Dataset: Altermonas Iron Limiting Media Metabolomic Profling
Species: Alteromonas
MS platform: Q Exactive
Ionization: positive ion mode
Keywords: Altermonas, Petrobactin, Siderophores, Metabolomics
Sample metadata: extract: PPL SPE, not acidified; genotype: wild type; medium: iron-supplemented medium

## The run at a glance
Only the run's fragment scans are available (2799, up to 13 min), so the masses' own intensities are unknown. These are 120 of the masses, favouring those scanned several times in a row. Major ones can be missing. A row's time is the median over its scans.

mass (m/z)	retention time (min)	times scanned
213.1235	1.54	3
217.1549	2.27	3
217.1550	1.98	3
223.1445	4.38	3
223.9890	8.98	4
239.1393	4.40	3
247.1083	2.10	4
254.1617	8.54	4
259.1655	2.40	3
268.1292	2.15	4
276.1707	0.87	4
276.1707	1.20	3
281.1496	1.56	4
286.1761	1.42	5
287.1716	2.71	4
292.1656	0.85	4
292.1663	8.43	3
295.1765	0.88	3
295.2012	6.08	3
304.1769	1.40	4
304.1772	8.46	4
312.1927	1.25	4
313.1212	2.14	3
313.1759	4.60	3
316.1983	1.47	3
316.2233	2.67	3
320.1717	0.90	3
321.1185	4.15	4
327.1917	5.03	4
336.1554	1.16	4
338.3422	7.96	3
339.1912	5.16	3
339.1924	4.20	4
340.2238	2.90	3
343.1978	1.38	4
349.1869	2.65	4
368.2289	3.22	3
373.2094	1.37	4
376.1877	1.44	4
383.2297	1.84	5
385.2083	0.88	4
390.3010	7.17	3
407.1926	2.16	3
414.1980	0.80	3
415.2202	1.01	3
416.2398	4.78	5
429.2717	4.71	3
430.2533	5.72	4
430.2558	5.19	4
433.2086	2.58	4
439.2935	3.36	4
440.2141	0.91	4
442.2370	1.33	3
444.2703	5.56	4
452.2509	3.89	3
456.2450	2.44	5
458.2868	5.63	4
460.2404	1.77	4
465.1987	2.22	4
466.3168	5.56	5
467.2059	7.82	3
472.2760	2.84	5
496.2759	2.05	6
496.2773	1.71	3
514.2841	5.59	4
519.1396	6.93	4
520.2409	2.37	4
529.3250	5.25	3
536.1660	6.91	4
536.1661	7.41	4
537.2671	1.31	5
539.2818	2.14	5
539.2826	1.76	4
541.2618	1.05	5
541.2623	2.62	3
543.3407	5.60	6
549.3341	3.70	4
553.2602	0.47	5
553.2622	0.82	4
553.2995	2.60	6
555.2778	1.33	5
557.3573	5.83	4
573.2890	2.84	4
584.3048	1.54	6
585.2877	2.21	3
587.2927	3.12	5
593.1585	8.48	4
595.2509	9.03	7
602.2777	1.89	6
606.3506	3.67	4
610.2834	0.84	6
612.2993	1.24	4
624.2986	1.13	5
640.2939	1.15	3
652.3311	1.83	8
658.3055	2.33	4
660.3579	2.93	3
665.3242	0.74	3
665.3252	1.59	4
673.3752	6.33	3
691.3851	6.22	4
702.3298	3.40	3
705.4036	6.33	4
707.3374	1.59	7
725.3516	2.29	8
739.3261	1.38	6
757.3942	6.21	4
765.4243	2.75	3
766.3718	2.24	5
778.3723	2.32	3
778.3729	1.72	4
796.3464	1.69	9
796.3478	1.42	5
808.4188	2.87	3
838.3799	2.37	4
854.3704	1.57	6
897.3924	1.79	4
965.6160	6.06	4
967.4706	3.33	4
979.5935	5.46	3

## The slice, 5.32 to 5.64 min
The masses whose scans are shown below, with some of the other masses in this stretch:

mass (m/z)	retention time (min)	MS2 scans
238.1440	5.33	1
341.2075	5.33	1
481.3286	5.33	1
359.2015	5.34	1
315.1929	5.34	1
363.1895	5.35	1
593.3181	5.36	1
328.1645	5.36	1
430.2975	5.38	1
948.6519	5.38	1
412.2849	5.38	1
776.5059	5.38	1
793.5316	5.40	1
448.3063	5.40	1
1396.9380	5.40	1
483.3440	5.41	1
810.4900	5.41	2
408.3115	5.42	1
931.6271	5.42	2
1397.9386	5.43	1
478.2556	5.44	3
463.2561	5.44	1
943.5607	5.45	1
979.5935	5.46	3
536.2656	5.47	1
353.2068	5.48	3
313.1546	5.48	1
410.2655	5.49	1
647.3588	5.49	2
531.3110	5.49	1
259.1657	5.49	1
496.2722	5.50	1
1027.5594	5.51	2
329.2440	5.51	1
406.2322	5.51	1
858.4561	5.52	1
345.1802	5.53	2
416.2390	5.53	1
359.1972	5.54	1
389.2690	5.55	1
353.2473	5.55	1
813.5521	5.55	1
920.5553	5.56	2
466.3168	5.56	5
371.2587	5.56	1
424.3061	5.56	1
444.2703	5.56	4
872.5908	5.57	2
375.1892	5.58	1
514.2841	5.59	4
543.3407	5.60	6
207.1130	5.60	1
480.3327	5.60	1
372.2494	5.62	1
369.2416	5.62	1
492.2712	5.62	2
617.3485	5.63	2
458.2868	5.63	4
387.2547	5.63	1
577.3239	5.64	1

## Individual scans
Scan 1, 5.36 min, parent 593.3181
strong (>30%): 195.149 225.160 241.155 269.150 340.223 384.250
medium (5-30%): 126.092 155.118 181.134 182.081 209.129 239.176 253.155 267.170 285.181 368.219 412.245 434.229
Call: Fragments with one fitting formula: 126.092 C7H12NO+.

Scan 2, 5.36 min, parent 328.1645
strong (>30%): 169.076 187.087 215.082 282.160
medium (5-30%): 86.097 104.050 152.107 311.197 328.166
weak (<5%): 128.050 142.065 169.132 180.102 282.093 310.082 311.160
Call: C18H22N3O3+; most likely C18H21N3O3 as [M+H]+. No structure assigned. Confidence 0.76.
Peak assignments: 328.166 = C18H22N3O3+ precursor; 282.160 = C17H20N3O+; 215.082 = C12H11N2O2+; 187.087 = C11H11N2O+; 169.076 = C11H9N2+; 152.107 = C9H14NO+; 104.050 = C7H6N+; 86.097 = C5H12N+

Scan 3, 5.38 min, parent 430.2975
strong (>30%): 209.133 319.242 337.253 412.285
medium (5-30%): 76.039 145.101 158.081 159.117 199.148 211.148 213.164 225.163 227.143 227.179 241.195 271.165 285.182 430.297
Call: Composition C26H40NO4+; not identified further. Confidence 1.00.
Peak assignments: 430.297 = C26H40NO4+ precursor; 412.285 = C26H38NO3+; 337.253 = C24H33O+; 319.242 = C24H31+; 241.195 = C18H25+; 227.179 = C17H23+; 227.143 = C16H19O+; 225.163 = C17H21+; 213.164 = C16H21+; 211.148 = C16H19+; 209.133 = C16H17+; 199.148 = C15H19+; 159.117 = C12H15+; 158.081 = C7H12NO3+; 145.101 = C11H13+; 76.039 = C2H6NO2+

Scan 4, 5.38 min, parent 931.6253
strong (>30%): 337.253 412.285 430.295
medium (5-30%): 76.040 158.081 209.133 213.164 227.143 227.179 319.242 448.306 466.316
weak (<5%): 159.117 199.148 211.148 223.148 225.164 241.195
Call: Composition C52H87N2O12+; not identified further. Confidence 1.00. Class: Steroids and steroid derivatives.
Peak assignments: 466.316 = C26H44NO6+; 448.306 = C26H42NO5+; 430.295 = C26H40NO4+; 412.285 = C26H38NO3+; 337.253 = C24H33O+; 319.242 = C24H31+; 227.179 = C17H23+; 227.143 = C16H19O+; 213.164 = C16H21+; 209.133 = C16H17+; 199.148 = C15H19+; 158.081 = C7H12NO3+; 76.040 = C2H6NO2+

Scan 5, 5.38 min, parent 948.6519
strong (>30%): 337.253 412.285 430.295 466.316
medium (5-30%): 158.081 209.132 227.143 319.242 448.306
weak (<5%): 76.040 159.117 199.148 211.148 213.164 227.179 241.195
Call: [2M+NH4]+ of C26H43NO6; best candidate, uncertain: glycocholic acid, CC(CCC(=O)NCC(=O)O)C1CCC2C3C(O)CC4CC(O)CCC4(C)C3CC(O)C12C. Another ion of the same compound would help confirm this. Confidence 0.68.
Peak assignments: 466.316 = C26H44NO6+; 448.306 = C26H42NO5+; 430.295 = C26H40NO4+; 412.285 = C26H38NO3+; 337.253 = C24H33O+; 319.242 = C24H31+; 227.143 = C16H19O+; 213.164 = C16H21+; 209.132 = C16H17+; 158.081 = C7H12NO3+; 76.040 = C2H6NO2+

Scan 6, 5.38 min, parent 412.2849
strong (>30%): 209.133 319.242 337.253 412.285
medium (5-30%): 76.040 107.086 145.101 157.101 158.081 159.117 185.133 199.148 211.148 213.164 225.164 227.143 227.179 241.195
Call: Composition C26H38NO3+; not identified further. Possibly formed in the source. Confidence 0.99.
Peak assignments: 412.285 = C26H38NO3+ precursor; 337.253 = C24H33O+; 319.242 = C24H31+; 241.195 = C18H25+; 227.179 = C17H23+; 227.143 = C16H19O+; 225.164 = C17H21+; 213.164 = C16H21+; 211.148 = C16H19+; 209.133 = C16H17+; 199.148 = C15H19+; 185.133 = C14H17+; 159.117 = C12H15+; 158.081 = C7H12NO3+; 157.101 = C12H13+; 145.101 = C11H13+; 107.086 = C8H11+; 76.040 = C2H6NO2+

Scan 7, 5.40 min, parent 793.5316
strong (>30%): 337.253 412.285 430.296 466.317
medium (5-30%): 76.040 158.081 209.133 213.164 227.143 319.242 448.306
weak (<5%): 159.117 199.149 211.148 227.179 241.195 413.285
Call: Fragments with one fitting formula: 158.081 C7H12NO3+, 76.040 C2H6NO2+.

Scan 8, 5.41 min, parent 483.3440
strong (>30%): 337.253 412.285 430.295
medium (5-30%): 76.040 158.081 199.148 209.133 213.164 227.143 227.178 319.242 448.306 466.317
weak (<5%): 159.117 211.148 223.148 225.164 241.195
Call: Appears at about the same time as scan 5, and together they fit one molecule, C26H43NO6, as [2M+NH4]+ there and [M+NH4]+ here. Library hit: glycocholic acid; C26H43NO6; [M+NH4]+; CC(CCC(=O)NCC(=O)O)C1CCC2C3C(O)CC4CC(O)CCC4(C)C3CC(O)C12C.
Peak assignments: 430.295 = C26H40NO4+; 412.285 = C26H38NO3+; 337.253 = C24H33O+; 319.242 = C24H31+; 241.195 = C18H25+; 227.178 = C17H23+; 227.143 = C16H19O+; 225.164 = C17H21+; 223.148 = C17H19+; 213.164 = C16H21+; 211.148 = C16H19+; 209.133 = C16H17+; 199.148 = C15H19+; 159.117 = C12H15+; 158.081 = C7H12NO3+ from *C(C)CCC(=O)NCC(=O)O; 76.040 = C2H6NO2+

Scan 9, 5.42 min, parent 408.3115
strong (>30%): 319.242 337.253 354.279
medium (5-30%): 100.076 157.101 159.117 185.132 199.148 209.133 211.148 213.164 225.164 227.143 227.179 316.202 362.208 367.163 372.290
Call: Level 3: related to the [M+H]+ ion of glycocholic acid, CC(CCC(=O)NCC(=O)O)C1CCC2C3C(O)CC4CC(O)CCC4(C)C3CC(O)C12C, with -C2H2O2 (-58.0055 Da). Formula C24H41NO4, [M+H]+. The formula is firmer than the structure.
Peak assignments: 372.290 = C24H38NO2+; 354.279 = C24H36NO+; 337.253 = C24H33O+; 319.242 = C24H31+; 213.164 = C16H21+; 211.148 = C16H19+; 209.133 = C16H17+; 199.148 = C15H19+; 185.132 = C14H17+; 159.117 = C12H15+; 157.101 = C12H13+; 100.076 = C5H10NO+

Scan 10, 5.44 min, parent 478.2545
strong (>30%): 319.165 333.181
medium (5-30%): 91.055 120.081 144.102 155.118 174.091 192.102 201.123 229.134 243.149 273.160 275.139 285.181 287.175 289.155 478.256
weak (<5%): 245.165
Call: C24H36N3O7+; most likely C24H35N3O7 as [M+H]+. No structure assigned. Confidence 0.93. Class: Carboxylic acids and derivatives.
Peak assignments: 478.256 = C24H36N3O7+ precursor; 333.181 = C18H25N2O4+; 319.165 = C17H23N2O4+; 289.155 = C16H21N2O3+; 287.175 = C17H23N2O2+; 285.181 = C14H25N2O4+; 275.139 = C15H19N2O3+; 273.160 = C16H21N2O2+; 245.165 = C15H21N2O+; 243.149 = C15H19N2O+; 229.134 = C14H17N2O+; 201.123 = C9H17N2O3+; 192.102 = C11H14NO2+; 174.091 = C11H12NO+; 155.118 = C8H15N2O+; 144.102 = C7H14NO2+; 120.081 = C8H10N+; 91.055 = C7H7+

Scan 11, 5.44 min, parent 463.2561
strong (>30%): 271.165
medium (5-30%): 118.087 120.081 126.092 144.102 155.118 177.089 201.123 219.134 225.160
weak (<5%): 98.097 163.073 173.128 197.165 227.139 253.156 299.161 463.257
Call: Tentative composition C23H35N4O6+. Another ion of the same compound would help confirm this. Confidence 0.54.
Peak assignments: 463.257 = C23H35N4O6+ precursor; 271.165 = C13H23N2O4+; 225.160 = C12H21N2O2+; 219.134 = C9H19N2O4+; 201.123 = C9H17N2O3+; 197.165 = C11H21N2O+; 155.118 = C8H15N2O+; 144.102 = C7H14NO2+; 126.092 = C7H12NO+; 120.081 = C8H10N+; 118.087 = C5H12NO2+

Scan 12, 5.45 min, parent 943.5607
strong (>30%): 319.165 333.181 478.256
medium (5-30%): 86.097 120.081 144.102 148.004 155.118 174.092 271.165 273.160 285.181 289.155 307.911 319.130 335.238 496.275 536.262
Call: Fragments with one fitting formula: 120.081 C8H10N+, 86.097 C5H12N+.

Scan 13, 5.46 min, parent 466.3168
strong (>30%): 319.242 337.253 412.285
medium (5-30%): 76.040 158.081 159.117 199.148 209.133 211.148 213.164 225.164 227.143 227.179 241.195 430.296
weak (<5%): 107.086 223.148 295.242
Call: C26H43NO6, seen as [M+H]+. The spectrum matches glycocholic acid, CC(CCC(=O)NCC(=O)O)C1CCC2C3C(O)CC4CC(O)CCC4(C)C3CC(O)C12C (MSI level 2).
Peak assignments: 430.296 = C26H40NO4+; 412.285 = C26H38NO3+; 337.253 = C24H33O+; 319.242 = C24H31+; 241.195 = C18H25+; 227.179 = C17H23+; 227.143 = C16H19O+; 225.164 = C17H21+; 223.148 = C17H19+; 213.164 = C16H21+; 211.148 = C16H19+; 209.133 = C16H17+; 199.148 = C15H19+; 159.117 = C12H15+; 158.081 = C7H12NO3+ from *C(C)CCC(=O)NCC(=O)O; 107.086 = C8H11+; 76.040 = C2H6NO2+

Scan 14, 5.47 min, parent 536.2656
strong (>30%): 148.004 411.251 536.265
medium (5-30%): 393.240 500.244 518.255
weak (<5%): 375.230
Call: C26H43NO7S, [M+Na]+, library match (level 2). SMILES CC(CCC(=O)NCCS(=O)(=O)O)C1CCC2C3C(O)CC4CC(=O)CCC4(C)C3CC(O)C12C.
Peak assignments: 536.265 = C26H43NNaO7S+ precursor; 411.251 = C24H36NaO4+

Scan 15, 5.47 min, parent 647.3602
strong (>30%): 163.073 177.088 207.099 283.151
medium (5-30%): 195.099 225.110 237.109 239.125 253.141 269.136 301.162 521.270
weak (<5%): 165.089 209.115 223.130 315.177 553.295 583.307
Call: Tentative composition C24H47N12O9+. Confidence 0.54.
Peak assignments: 521.270 = C19H37N8O9+; 207.099 = C8H11N6O+; 195.099 = C7H11N6O+; 177.088 = C7H9N6+; 165.089 = C6H9N6+; 163.073 = C6H7N6+
Candidates for C24H46N12O9 [M+H]+, with the chance of each: 0.33 COCN(COC)c1nc(NCOCNc2nc(N(COC)COC)nc(N(COC)COC)n2)nc(N(COC)COC)n1; 0.67 none of these

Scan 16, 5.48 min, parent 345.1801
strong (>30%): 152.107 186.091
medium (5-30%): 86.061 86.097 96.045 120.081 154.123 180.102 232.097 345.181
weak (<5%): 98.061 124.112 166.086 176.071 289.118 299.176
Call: C19H25N2O4+; most likely C19H24N2O4 as [M+H]+. No structure assigned. Confidence 0.84.
Peak assignments: 345.181 = C19H25N2O4+ precursor; 232.097 = C13H14NO3+; 186.091 = C12H12NO+; 180.102 = C10H14NO2+; 176.071 = C10H10NO2+; 166.086 = C9H12NO2+; 154.123 = C9H16NO+; 152.107 = C9H14NO+; 120.081 = C8H10N+; 96.045 = C5H6NO+; 86.097 = C5H12N+; 86.061 = C4H8NO+

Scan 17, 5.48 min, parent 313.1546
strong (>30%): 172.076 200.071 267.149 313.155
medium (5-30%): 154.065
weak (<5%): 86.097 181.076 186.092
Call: C18H21N2O3+; most likely C18H20N2O3 as [M+H]+. No structure assigned. Confidence 1.00.
Peak assignments: 313.155 = C18H21N2O3+ precursor; 267.149 = C17H19N2O+; 200.071 = C12H10NO2+; 172.076 = C11H10NO+; 154.065 = C11H8N+; 86.097 = C5H12N+

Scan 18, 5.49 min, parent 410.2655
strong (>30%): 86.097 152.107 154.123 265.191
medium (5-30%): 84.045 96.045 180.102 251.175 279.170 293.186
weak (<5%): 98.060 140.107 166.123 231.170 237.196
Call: C21H36N3O5+; most likely C21H35N3O5 as [M+H]+. No structure assigned. Another ion of the same compound would help confirm this. Confidence 0.83.
Peak assignments: 293.186 = C16H25N2O3+; 279.170 = C15H23N2O3+; 265.191 = C15H25N2O2+; 251.175 = C14H23N2O2+; 231.170 = C11H23N2O3+; 180.102 = C10H14NO2+; 154.123 = C9H16NO+; 152.107 = C9H14NO+; 96.045 = C5H6NO+; 86.097 = C5H12N+; 84.045 = C4H6NO+

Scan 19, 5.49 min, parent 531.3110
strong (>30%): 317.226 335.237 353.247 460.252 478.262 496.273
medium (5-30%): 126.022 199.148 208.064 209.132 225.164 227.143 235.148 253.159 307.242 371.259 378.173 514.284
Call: Appears at about the same time as scan 14, and the two masses fit one molecule, C26H43NO7S, as [M+Na]+ there and [M+NH4]+ here. That would make the ion C26H47N2O7S+.
Peak assignments: 514.284 = C26H44NO7S+; 496.273 = C26H42NO6S+; 478.262 = C26H40NO5S+; 460.252 = C26H38NO4S+; 371.259 = C24H35O3+; 227.143 = C16H19O+; 225.164 = C17H21+; 208.064 = C7H14NO4S+; 199.148 = C15H19+; 126.022 = C2H8NO3S+
Candidates for C26H43NO7S [M+NH4]+, with the chance of each: 0.44 7-oxo-taurodeoxycholate, CC(CCC(=O)NCCS(=O)(=O)O)C1CCC2C3C(=O)CC4CC(O)CCC4(C)C3CC(O)C12C; 0.56 none of these

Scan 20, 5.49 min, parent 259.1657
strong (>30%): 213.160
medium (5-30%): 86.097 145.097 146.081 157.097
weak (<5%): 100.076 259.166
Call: Composition C12H23N2O4+; not identified further. Confidence 1.00.
Peak assignments: 259.166 = C12H23N2O4+ precursor; 213.160 = C11H21N2O2+; 157.097 = C7H13N2O2+; 146.081 = C6H12NO3+; 145.097 = C6H13N2O2+; 86.097 = C5H12N+

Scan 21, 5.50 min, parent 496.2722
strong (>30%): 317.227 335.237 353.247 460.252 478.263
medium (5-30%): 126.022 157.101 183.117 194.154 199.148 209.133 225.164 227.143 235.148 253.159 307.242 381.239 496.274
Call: Composition C26H42NO6S+; not identified further. Confidence 1.00. Class: Steroids and steroid derivatives.
Peak assignments: 496.274 = C26H42NO6S+ precursor; 478.263 = C26H40NO5S+; 460.252 = C26H38NO4S+; 353.247 = C24H33O2+; 335.237 = C24H31O+; 317.227 = C24H29+; 307.242 = C23H31+; 253.159 = C18H21O+; 235.148 = C18H19+; 227.143 = C16H19O+; 225.164 = C17H21+; 209.133 = C16H17+; 199.148 = C15H19+; 194.154 = C12H20NO+; 183.117 = C14H15+; 157.101 = C12H13+; 126.022 = C2H8NO3S+

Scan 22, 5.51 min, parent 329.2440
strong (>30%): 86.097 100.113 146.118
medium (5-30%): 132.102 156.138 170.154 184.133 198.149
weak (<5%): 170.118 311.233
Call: C17H33N2O4+; most likely C17H32N2O4 as [M+H]+. No structure assigned. Confidence 0.99. Class: Carboxylic acids and derivatives.
Peak assignments: 198.149 = C11H20NO2+; 184.133 = C10H18NO2+; 170.154 = C10H20NO+; 156.138 = C9H18NO+; 146.118 = C7H16NO2+; 132.102 = C6H14NO2+; 100.113 = C6H14N+; 86.097 = C5H12N+

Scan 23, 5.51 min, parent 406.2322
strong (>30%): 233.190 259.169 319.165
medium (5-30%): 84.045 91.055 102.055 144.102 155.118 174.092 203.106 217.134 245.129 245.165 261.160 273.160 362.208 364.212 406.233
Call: Fragments with one fitting formula: 144.102 C7H14NO2+, 102.055 C4H8NO2+, 91.055 C7H7+, 84.045 C4H6NO+.

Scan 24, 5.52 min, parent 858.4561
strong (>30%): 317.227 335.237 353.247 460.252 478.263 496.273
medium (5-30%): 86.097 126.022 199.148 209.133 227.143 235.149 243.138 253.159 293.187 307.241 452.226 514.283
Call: Fragments with one fitting formula: 86.097 C5H12N+.

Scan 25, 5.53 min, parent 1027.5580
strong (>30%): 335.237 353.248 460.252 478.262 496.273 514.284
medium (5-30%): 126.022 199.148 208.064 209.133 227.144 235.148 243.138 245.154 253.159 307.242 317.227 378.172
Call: Elutes with scan 14, and together they fit one molecule, C26H43NO7S, as [M+Na]+ there and [2M+H]+ here. So this ion is probably C52H87N2O14S2+.
Peak assignments: 460.252 = C26H38NO4S+; 245.154 = C16H21O2+; 243.138 = C16H19O2+; 227.144 = C16H19O+; 208.064 = C7H14NO4S+; 199.148 = C15H19+; 126.022 = C2H8NO3S+

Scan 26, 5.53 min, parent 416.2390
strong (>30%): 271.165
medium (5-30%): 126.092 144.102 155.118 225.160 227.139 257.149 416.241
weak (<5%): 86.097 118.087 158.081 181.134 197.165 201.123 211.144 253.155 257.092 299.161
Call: C19H34N3O7+; most likely C19H33N3O7 as [M+H]+. No structure assigned. Confidence 0.78. Class: Carboxylic acids and derivatives.
Peak assignments: 416.241 = C19H34N3O7+ precursor; 299.161 = C14H23N2O5+; 271.165 = C13H23N2O4+; 257.149 = C12H21N2O4+; 227.139 = C11H19N2O3+; 225.160 = C12H21N2O2+; 211.144 = C11H19N2O2+; 155.118 = C8H15N2O+; 144.102 = C7H14NO2+; 126.092 = C7H12NO+; 86.097 = C5H12N+

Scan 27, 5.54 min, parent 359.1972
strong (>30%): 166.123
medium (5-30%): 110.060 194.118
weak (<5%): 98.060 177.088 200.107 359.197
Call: Tentative formulas, best first: C20H27N2O4+, score 0.88. If right, neutral C20H26N2O4, [M+H]+. Under C20H27N2O4+: peaks explained: 194.118 C11H16NO2+, 166.123 C10H16NO+, 110.060 C6H8NO+, 98.060 C5H8NO+.

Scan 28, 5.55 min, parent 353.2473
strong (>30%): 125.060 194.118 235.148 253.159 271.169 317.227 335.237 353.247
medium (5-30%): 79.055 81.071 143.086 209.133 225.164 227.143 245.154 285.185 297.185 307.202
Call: Composition C24H33O2+; not identified further. This scan alone may not settle the call. Confidence 0.94.
Peak assignments: 353.247 = C24H33O2+ precursor; 335.237 = C24H31O+; 317.227 = C24H29+; 297.185 = C20H25O2+; 285.185 = C19H25O2+; 271.169 = C18H23O2+; 253.159 = C18H21O+; 245.154 = C16H21O2+; 235.148 = C18H19+; 227.143 = C16H19O+; 225.164 = C17H21+; 209.133 = C16H17+; 143.086 = C11H11+; 125.060 = C7H9O2+; 81.071 = C6H9+; 79.055 = C6H7+

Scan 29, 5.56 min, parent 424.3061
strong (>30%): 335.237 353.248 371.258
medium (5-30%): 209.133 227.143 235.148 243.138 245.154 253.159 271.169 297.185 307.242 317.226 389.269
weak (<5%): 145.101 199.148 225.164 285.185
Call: [M+NH4]+ of C24H38O5; best candidate, uncertain: 7-Ketodeoxycholic acid, CC(CCC(=O)O)C1CCC2C3C(=O)CC4CC(O)CCC4(C)C3CC(O)C12C. Confidence 0.66.
Peak assignments: 389.269 = C24H37O4+; 371.258 = C24H35O3+; 353.248 = C24H33O2+; 335.237 = C24H31O+; 307.242 = C23H31+; 227.143 = C16H19O+; 225.164 = C17H21+; 209.133 = C16H17+; 199.148 = C15H19+
Candidates for C24H38O5 [M+NH4]+, with the chance of each: 0.66 7-Ketodeoxycholic acid, CC(CCC(=O)O)C1CCC2C3C(=O)CC4CC(O)CCC4(C)C3CC(O)C12C; 0.34 none of these

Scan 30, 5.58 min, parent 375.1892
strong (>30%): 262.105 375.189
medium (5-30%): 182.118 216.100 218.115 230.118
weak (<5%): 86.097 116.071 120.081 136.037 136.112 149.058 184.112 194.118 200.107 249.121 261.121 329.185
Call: C18H28N2NaO5+; most likely C18H28N2O5 as [M+Na]+. No structure assigned. Another ion of the same compound would help confirm this. Confidence 0.87.
Peak assignments: 375.189 = C18H28N2NaO5+ precursor; 329.185 = C17H26N2NaO3+; 262.105 = C12H17NNaO4+; 249.121 = C11H18N2NaO3+; 230.118 = C14H16NO2+; 218.115 = C11H17NNaO2+; 216.100 = C11H15NNaO2+; 194.118 = C11H16NO2+; 184.112 = C13H14N+; 182.118 = C10H16NO2+; 149.058 = C7H10NaO2+; 136.112 = C9H14N+; 136.037 = C5H7NNaO2+; 120.081 = C8H10N+; 86.097 = C5H12N+

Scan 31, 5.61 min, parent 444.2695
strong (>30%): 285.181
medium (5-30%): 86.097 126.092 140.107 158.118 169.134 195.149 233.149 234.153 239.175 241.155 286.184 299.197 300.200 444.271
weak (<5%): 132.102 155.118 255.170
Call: C21H38N3O7+; most likely C21H37N3O7 as [M+H]+. No structure assigned. Confidence 0.85.
Peak assignments: 444.271 = C21H38N3O7+ precursor; 299.197 = C15H27N2O4+; 285.181 = C14H25N2O4+; 255.170 = C13H23N2O3+; 241.155 = C12H21N2O3+; 239.175 = C13H23N2O2+; 233.149 = C10H21N2O4+; 195.149 = C11H19N2O+; 169.134 = C9H17N2O+; 158.118 = C8H16NO2+; 155.118 = C8H15N2O+; 140.107 = C8H14NO+; 132.102 = C6H14NO2+; 126.092 = C7H12NO+; 86.097 = C5H12N+

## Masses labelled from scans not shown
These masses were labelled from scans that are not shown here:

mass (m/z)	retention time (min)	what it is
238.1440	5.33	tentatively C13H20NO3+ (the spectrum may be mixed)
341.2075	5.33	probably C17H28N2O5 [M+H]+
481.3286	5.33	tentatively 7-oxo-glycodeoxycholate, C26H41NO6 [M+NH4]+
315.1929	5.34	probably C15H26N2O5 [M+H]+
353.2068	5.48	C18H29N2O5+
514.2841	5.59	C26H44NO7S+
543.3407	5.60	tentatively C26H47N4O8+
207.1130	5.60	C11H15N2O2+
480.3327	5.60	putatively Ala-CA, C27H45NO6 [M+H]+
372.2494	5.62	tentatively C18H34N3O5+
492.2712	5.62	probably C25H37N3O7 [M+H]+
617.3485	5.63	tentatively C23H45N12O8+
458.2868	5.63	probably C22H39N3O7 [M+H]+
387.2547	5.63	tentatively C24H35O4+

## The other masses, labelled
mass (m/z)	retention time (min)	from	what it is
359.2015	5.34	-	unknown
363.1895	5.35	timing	probably [M+Na]+ of the molecule that gives 341.2075 (C17H28N2O5)
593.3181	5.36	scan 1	unknown
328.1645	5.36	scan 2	probably C18H21N3O3 [M+H]+
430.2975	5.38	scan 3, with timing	probably [M+H-2H2O]+ of the molecule that gives 483.3440 (putatively glycocholic acid)
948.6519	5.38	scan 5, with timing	probably [2M+NH4]+ of the molecule that gives 483.3440 (putatively glycocholic acid)
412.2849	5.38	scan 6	C26H38NO3+
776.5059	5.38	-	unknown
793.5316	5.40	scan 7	unknown
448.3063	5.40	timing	probably [M+H-H2O]+ of the molecule that gives 483.3440 (putatively glycocholic acid)
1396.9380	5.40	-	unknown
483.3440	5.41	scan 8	putatively glycocholic acid, C26H43NO6 [M+NH4]+
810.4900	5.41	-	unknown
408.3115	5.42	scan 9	probably C24H41NO4 [M+H]+
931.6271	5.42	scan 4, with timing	probably [2M+H]+ of the molecule that gives 483.3440 (putatively glycocholic acid)
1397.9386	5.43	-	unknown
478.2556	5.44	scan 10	probably C24H35N3O7 [M+H]+
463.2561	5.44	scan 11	tentatively C23H35N4O6+
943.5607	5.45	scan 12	unknown
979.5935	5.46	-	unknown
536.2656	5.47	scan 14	putatively CC(CCC(=O)NCCS(=O)(=O)O)C1CCC2C3C(O)CC4CC(=O)CCC4(C)C3CC(O)C12C, C26H43NO7S [M+Na]+
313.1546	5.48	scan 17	probably C18H20N2O3 [M+H]+
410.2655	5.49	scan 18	probably C21H35N3O5 [M+H]+
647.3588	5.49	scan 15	tentatively C24H47N12O9+
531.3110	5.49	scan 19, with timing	probably [M+NH4]+ of the molecule that gives 536.2656 (C26H43NO7S)
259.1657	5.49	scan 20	C12H23N2O4+
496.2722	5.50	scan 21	C26H42NO6S+
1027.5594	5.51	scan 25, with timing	probably [2M+H]+ of the molecule that gives 536.2656 (C26H43NO7S)
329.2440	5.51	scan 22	probably C17H32N2O4 [M+H]+
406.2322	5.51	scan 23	unknown
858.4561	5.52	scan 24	unknown
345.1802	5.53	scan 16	probably C19H24N2O4 [M+H]+
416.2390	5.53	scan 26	probably C19H33N3O7 [M+H]+
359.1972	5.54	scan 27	unknown
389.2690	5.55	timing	probably [M+H-H2O]+ of the molecule that gives 424.3061 (tentatively 7-Ketodeoxycholic acid)
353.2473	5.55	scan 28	probably C24H33O2+
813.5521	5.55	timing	probably [2M+H]+ of the molecule that gives 424.3061 (tentatively 7-Ketodeoxycholic acid)
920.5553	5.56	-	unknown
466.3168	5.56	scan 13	putatively glycocholic acid, C26H43NO6 [M+H]+
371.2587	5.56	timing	probably [M+H-2H2O]+ of the molecule that gives 424.3061 (tentatively 7-Ketodeoxycholic acid)
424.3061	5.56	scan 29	tentatively 7-Ketodeoxycholic acid, C24H38O5 [M+NH4]+
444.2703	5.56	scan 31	probably C21H37N3O7 [M+H]+
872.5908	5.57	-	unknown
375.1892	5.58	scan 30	probably C18H28N2O5 [M+Na]+
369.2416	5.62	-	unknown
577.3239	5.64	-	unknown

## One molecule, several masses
- At 5.33 min, 2 masses probably come from one molecule, C17H28N2O5: 341.2075 [M+H]+ and 363.1895 [M+Na]+.
- At 5.41 min, 5 masses probably come from one molecule, putatively glycocholic acid (C26H43NO6): 483.3440 [M+NH4]+, 448.3063 [M+H-H2O]+, 430.2975 [M+H-2H2O]+, 931.6271 [2M+H]+ and 948.6519 [2M+NH4]+.
- At 5.47 min, 3 masses probably come from one molecule, putatively CC(CCC(=O)NCCS(=O)(=O)O)C1CCC2C3C(O)CC4CC(=O)CCC4(C)C3CC(O)C12C (C26H43NO7S): 536.2656 [M+Na]+, 531.3110 [M+NH4]+ and 1027.5594 [2M+H]+.
- At 5.56 min, 4 masses probably come from one molecule, tentatively 7-Ketodeoxycholic acid (C24H38O5): 424.3061 [M+NH4]+, 389.2690 [M+H-H2O]+, 371.2587 [M+H-2H2O]+ and 813.5521 [2M+H]+.